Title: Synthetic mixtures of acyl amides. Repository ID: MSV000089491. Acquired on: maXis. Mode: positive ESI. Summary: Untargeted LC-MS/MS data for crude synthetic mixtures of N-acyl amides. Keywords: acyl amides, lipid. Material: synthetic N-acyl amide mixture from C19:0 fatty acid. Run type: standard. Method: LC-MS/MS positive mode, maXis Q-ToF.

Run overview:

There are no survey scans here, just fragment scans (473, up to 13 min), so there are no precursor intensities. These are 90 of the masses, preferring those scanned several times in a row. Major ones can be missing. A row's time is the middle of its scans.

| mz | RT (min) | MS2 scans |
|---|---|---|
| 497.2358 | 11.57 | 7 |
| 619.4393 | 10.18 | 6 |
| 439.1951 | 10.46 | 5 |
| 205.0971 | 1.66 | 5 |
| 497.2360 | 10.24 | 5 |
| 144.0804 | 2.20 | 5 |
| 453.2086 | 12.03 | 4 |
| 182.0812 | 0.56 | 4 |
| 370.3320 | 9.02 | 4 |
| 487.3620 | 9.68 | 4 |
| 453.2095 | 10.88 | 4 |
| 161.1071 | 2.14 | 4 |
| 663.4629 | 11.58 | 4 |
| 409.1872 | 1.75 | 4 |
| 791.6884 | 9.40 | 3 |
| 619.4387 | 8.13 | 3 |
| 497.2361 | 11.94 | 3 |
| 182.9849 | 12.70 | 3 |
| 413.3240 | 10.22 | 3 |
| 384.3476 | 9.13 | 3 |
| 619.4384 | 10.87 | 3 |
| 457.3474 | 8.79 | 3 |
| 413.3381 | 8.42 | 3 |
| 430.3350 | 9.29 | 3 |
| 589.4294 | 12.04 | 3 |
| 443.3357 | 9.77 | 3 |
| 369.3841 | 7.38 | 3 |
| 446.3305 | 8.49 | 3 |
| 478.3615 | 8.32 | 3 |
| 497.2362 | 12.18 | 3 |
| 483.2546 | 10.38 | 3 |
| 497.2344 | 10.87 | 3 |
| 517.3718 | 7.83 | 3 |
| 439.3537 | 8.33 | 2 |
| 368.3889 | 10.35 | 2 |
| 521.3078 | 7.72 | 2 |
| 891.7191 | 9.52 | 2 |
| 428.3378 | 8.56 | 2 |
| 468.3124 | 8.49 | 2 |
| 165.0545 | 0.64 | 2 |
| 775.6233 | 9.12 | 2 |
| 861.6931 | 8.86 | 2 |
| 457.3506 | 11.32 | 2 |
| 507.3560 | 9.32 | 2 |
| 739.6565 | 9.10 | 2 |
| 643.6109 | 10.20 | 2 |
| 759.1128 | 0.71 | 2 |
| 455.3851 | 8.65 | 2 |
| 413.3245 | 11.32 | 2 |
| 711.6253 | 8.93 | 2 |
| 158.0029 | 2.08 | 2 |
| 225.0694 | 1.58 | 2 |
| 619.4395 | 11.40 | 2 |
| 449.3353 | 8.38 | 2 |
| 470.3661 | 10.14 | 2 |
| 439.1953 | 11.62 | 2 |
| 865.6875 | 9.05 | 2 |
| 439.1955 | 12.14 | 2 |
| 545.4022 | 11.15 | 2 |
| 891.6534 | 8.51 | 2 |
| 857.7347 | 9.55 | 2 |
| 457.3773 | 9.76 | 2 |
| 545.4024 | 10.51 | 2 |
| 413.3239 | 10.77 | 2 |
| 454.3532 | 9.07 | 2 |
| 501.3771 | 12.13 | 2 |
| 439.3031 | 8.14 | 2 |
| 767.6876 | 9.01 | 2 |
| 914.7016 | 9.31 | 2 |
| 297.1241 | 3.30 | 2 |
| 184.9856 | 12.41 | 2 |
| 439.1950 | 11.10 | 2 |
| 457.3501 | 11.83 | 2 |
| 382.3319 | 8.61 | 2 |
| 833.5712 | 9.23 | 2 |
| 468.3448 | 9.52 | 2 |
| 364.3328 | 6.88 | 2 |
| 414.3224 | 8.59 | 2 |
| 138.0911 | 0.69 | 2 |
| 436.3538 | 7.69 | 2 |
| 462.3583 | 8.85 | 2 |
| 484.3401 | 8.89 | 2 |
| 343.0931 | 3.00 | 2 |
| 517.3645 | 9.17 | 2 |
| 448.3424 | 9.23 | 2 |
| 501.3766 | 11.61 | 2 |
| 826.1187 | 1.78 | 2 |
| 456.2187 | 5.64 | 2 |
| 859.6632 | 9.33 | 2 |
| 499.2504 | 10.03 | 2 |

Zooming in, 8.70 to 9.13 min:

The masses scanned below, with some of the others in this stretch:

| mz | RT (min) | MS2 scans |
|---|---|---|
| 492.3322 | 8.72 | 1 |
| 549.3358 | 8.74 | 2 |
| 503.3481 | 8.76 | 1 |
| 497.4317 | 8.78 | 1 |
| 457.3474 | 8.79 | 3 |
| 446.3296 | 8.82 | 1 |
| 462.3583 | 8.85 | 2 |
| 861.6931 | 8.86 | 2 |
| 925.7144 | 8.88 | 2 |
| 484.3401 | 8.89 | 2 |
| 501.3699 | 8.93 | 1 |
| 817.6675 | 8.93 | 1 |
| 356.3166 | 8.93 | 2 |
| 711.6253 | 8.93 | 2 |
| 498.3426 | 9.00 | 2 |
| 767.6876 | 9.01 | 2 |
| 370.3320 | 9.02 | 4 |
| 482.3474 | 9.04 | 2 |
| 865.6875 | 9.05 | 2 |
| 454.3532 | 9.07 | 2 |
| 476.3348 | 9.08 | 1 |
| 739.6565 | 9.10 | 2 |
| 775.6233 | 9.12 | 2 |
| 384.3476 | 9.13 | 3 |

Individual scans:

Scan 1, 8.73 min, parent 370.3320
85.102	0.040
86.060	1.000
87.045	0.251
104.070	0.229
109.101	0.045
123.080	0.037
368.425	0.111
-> Ion C22H44NO3+, likely [M+H]+ of C22H43NO3; structure open. Estimated probability 0.97.
Possible structures for C22H43NO3 [M+H]+ (probability):
  0.24 N-Stearoyl GABA, CCCCCCCCCCCCCCCCCC(=O)NCCCC(=O)O
  0.76 not listed
Fragment ions:
  86.060 C4H8NO+
  87.045 C4H7O2+
  104.070 C4H10NO2+
  109.101 C8H13+

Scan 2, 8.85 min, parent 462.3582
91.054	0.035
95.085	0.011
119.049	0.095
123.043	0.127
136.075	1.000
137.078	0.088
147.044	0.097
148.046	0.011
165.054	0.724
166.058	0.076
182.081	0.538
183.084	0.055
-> The ion is C28H48NO4+. Estimated probability 1.00.
Fragment ions:
  119.049 C8H7O+
  123.043 C7H7O2+
  136.075 C8H10NO+
  147.044 C9H7O2+
  165.054 C9H9O3+
  182.081 C9H12NO3+

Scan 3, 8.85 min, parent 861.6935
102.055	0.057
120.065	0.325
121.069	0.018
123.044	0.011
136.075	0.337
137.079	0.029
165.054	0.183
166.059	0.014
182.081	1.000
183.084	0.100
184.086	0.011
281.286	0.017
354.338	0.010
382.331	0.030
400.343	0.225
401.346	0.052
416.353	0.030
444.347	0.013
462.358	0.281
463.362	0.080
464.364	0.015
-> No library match. Formula: undetermined. Fragments with one fitting formula: 120.065 C4H10NO3+, 102.055 C4H8NO2+.

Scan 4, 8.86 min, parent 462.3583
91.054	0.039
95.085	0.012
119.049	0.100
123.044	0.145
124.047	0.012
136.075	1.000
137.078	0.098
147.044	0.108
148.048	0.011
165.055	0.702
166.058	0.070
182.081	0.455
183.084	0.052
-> The ion is C28H48NO4+. Estimated probability 1.00. Likely class: Carboxylic acids and derivatives.
Fragment ions:
  119.049 C8H7O+
  123.044 C7H7O2+
  136.075 C8H10NO+
  147.044 C9H7O2+
  165.055 C9H9O3+
  182.081 C9H12NO3+

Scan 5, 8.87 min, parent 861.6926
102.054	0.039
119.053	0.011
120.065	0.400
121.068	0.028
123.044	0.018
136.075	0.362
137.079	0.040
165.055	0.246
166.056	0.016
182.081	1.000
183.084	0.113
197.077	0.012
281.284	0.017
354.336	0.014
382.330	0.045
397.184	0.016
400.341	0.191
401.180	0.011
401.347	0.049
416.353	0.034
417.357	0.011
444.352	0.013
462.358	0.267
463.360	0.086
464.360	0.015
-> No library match. Formula: undetermined. Fragments with one fitting formula: 136.075 C8H10NO+, 120.065 C4H10NO3+.

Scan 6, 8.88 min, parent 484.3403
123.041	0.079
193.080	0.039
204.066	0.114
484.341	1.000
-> Tentatively CCCCCCCCCCCCCCCCCC(=O)NC(Cc1ccc(O)cc1)C(=O)OC or a related isomer (C28H47NO4, [M+Na]+). Estimated probability 0.52. Likely class: Carboxylic acids and derivatives. Another ion of the same compound would help confirm this.
Fragment ions:
  123.041 C5H8NaO2+
  204.066 C11H10NO3+
  484.341 C28H47NNaO4+ precursor

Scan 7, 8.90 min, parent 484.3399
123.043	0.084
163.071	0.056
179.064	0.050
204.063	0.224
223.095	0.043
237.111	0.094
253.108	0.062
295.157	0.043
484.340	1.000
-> Tentatively CCCCCCCCCCCCCCCCCC(=O)NC(Cc1ccc(O)cc1)C(=O)OC or a related isomer (C28H47NO4, [M+Na]+). Another ion of the same compound would help confirm this. Estimated probability 0.52.
Fragment ions:
  204.063 C9H11NNaO3+
  223.095 C10H16NaO4+
  237.111 C13H17O4+
  484.340 C28H47NNaO4+ precursor

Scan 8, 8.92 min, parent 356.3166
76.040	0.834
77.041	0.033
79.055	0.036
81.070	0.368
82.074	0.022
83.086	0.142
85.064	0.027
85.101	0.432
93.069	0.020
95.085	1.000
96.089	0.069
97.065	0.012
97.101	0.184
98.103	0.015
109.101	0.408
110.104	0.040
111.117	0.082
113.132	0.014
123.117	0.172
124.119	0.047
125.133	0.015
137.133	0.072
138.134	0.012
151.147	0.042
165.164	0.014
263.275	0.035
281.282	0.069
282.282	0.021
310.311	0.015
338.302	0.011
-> The ion is C21H42NO3+. Estimated probability 1.00. Likely class: Carboxylic acids and derivatives.
Fragment ions:
  76.040 C2H6NO2+
  81.070 C6H9+
  83.086 C6H11+
  85.101 C6H13+
  95.085 C7H11+
  97.101 C7H13+
  109.101 C8H13+
  111.117 C8H15+
  123.117 C9H15+
  151.147 C11H19+

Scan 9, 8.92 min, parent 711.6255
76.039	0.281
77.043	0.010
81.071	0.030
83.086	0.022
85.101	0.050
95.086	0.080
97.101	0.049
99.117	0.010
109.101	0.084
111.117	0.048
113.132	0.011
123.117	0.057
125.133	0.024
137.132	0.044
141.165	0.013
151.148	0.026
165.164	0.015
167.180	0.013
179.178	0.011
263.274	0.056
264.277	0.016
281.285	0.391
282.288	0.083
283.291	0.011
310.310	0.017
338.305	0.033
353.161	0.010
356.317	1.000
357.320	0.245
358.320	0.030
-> The ion is C42H83N2O6+. Estimated probability 0.97.
Fragment ions:
  76.039 C2H6NO2+
  85.101 C6H13+
  95.086 C7H11+
  97.101 C7H13+
  109.101 C8H13+
  111.117 C8H15+
  123.117 C9H15+
  137.132 C10H17+
  263.274 C19H35+
  281.285 C19H37O+
  356.317 C24H40N2+•

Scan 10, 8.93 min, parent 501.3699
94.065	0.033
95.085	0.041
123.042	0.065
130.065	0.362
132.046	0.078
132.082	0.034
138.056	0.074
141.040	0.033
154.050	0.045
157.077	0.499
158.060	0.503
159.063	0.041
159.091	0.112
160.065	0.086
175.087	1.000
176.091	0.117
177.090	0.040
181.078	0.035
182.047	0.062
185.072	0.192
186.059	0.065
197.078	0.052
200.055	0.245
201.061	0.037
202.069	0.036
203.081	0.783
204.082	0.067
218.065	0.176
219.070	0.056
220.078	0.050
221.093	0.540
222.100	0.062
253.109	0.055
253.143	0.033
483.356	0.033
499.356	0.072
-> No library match. Formula: undetermined. Fragments with one fitting formula: 159.091 C10H11N2+, 130.065 C9H8N+.

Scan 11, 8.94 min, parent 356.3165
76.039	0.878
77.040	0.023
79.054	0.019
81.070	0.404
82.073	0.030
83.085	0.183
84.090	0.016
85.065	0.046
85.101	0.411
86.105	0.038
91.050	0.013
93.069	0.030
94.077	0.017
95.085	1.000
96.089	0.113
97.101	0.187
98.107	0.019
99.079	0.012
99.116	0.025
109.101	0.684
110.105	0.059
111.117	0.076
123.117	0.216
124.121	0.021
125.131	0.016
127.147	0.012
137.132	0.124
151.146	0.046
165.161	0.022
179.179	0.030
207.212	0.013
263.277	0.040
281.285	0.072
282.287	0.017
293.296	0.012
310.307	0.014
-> The ion is C21H42NO3+. Estimated probability 1.00.
Fragment ions:
  76.039 C2H6NO2+
  81.070 C6H9+
  83.085 C6H11+
  85.065 C5H9O+
  85.101 C6H13+
  95.085 C7H11+
  97.101 C7H13+
  109.101 C8H13+
  111.117 C8H15+
  123.117 C9H15+
  137.132 C10H17+

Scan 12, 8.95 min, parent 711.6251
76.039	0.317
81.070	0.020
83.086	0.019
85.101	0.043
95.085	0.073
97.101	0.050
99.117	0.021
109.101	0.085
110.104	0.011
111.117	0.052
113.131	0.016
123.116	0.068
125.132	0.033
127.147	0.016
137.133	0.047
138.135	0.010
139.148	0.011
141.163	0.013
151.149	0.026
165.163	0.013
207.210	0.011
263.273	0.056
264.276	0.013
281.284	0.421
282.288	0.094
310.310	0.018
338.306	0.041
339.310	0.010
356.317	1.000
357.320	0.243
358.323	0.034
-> The ion is C42H83N2O6+. Estimated probability 0.97.
Fragment ions:
  76.039 C2H6NO2+
  85.101 C6H13+
  95.085 C7H11+
  97.101 C7H13+
  109.101 C8H13+
  111.117 C8H15+
  123.116 C9H15+
  137.133 C10H17+
  263.273 C19H35+
  281.284 C19H37O+
  338.306 C21H40NO2+
  356.317 C21H42NO3+

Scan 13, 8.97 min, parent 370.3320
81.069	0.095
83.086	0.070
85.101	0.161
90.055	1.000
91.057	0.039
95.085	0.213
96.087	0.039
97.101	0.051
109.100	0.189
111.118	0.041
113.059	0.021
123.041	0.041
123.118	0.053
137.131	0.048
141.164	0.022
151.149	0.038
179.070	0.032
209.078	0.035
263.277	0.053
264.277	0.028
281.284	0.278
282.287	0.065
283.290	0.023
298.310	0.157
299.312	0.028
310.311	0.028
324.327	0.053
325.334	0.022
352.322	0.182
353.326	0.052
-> Ion C22H44NO3+, likely [M+H]+ of C22H43NO3; structure open. Estimated probability 0.97.
Possible structures for C22H43NO3 [M+H]+ (probability):
  0.11 2-(nonadecanoylamino)propanoic acid, CCCCCCCCCCCCCCCCCCC(=O)NC(C)C(=O)O (in silico)
  0.89 not listed
Fragment ions:
  81.069 C6H9+
  83.086 C6H11+
  85.101 C6H13+
  90.055 C3H8NO2+
  95.085 C7H11+
  97.101 C7H13+
  109.100 C8H13+
  281.284 C19H37O+ (loss of C3H7NO2)
  298.310 C19H40NO+ (loss of C3H4O2)

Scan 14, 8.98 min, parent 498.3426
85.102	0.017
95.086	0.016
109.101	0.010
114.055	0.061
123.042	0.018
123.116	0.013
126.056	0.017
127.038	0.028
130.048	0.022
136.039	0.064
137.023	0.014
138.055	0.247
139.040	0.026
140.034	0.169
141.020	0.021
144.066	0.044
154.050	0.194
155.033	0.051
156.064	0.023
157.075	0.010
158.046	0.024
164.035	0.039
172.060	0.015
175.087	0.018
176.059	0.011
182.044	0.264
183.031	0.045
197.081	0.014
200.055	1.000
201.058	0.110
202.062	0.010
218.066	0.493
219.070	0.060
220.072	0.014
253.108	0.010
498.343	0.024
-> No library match. Formula: undetermined. Fragments with one fitting formula: 154.050 C7H8NO3+, 140.034 C6H6NO3+, 138.055 C7H8NO2+, 114.055 C5H8NO2+.

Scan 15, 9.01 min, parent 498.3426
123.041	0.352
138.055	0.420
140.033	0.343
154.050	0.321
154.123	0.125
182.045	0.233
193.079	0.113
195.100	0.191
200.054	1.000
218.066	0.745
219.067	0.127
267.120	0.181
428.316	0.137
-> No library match. Formula: undetermined. Fragments with one fitting formula: 154.050 C7H8NO3+, 138.055 C7H8NO2+.

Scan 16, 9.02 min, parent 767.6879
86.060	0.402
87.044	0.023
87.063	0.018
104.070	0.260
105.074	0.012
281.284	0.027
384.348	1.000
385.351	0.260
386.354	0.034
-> Best ion formula, uncertain: C46H91N2O6+. Estimated probability 0.84.
Fragment ions:
  86.060 C4H8NO+
  104.070 C4H10NO2+
  384.348 C23H46NO3+

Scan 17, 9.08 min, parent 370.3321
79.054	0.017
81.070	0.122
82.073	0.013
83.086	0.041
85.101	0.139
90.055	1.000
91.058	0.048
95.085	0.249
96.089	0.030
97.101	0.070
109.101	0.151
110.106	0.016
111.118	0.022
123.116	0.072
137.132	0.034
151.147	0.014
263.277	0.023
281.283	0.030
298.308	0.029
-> The ion is C22H44NO3+. Estimated probability 1.00.
Fragment ions:
  81.070 C6H9+
  83.086 C6H11+
  85.101 C6H13+
  90.055 C3H8NO2+
  95.085 C7H11+
  97.101 C7H13+
  109.101 C8H13+
  123.116 C9H15+

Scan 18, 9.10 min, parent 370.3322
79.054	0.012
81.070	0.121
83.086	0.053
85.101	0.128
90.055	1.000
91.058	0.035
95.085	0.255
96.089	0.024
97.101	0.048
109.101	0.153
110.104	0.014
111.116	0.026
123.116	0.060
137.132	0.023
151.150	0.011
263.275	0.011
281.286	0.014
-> The ion is C22H44NO3+. Estimated probability 1.00. Likely class: Carboxylic acids and derivatives.
Fragment ions:
  81.070 C6H9+
  83.086 C6H11+
  85.101 C6H13+
  90.055 C3H8NO2+
  95.085 C7H11+
  97.101 C7H13+
  109.101 C8H13+
  123.116 C9H15+

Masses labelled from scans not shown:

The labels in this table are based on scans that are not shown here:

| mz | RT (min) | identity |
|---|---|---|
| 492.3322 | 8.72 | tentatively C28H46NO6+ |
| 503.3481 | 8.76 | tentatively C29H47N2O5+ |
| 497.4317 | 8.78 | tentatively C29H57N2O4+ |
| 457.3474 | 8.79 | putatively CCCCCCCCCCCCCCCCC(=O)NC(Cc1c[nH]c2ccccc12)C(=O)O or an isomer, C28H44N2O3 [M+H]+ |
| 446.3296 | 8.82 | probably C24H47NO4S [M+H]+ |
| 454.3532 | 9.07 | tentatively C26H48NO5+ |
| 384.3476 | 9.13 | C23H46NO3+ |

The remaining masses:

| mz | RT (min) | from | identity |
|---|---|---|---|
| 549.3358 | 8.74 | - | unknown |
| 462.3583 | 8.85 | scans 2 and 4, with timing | probably [M+H]+ of the molecule that gives 484.3401 (C28H47NO4) |
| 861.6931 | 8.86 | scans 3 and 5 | unknown |
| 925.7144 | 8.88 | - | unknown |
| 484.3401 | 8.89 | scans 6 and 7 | tentatively CCCCCCCCCCCCCCCCCC(=O)NC(Cc1ccc(O)cc1)C(=O)OC or an isomer, C28H47NO4 [M+Na]+ |
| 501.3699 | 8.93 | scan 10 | unknown |
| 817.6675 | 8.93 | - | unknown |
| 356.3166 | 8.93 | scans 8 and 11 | C21H42NO3+ |
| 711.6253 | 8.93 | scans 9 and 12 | C42H83N2O6+ |
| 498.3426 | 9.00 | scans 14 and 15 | unknown |
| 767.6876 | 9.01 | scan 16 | tentatively C46H91N2O6+ |
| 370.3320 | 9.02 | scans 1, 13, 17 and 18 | probably C22H43NO3 [M+H]+ |
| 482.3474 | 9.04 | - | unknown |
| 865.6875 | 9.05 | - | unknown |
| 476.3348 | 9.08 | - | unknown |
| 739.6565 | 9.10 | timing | probably [2M+H]+ of the molecule that gives 370.3320 (C22H43NO3) |
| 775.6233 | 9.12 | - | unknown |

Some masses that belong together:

- At 8.89 min, 2 masses probably come from one molecule, tentatively CCCCCCCCCCCCCCCCCC(=O)NC(Cc1ccc(O)cc1)C(=O)OC or an isomer (C28H47NO4): 484.3401 [M+Na]+ and 462.3583 [M+H]+.
- At 9.02 min, 2 masses probably come from one molecule, C22H43NO3: 370.3320 [M+H]+ and 739.6565 [2M+H]+.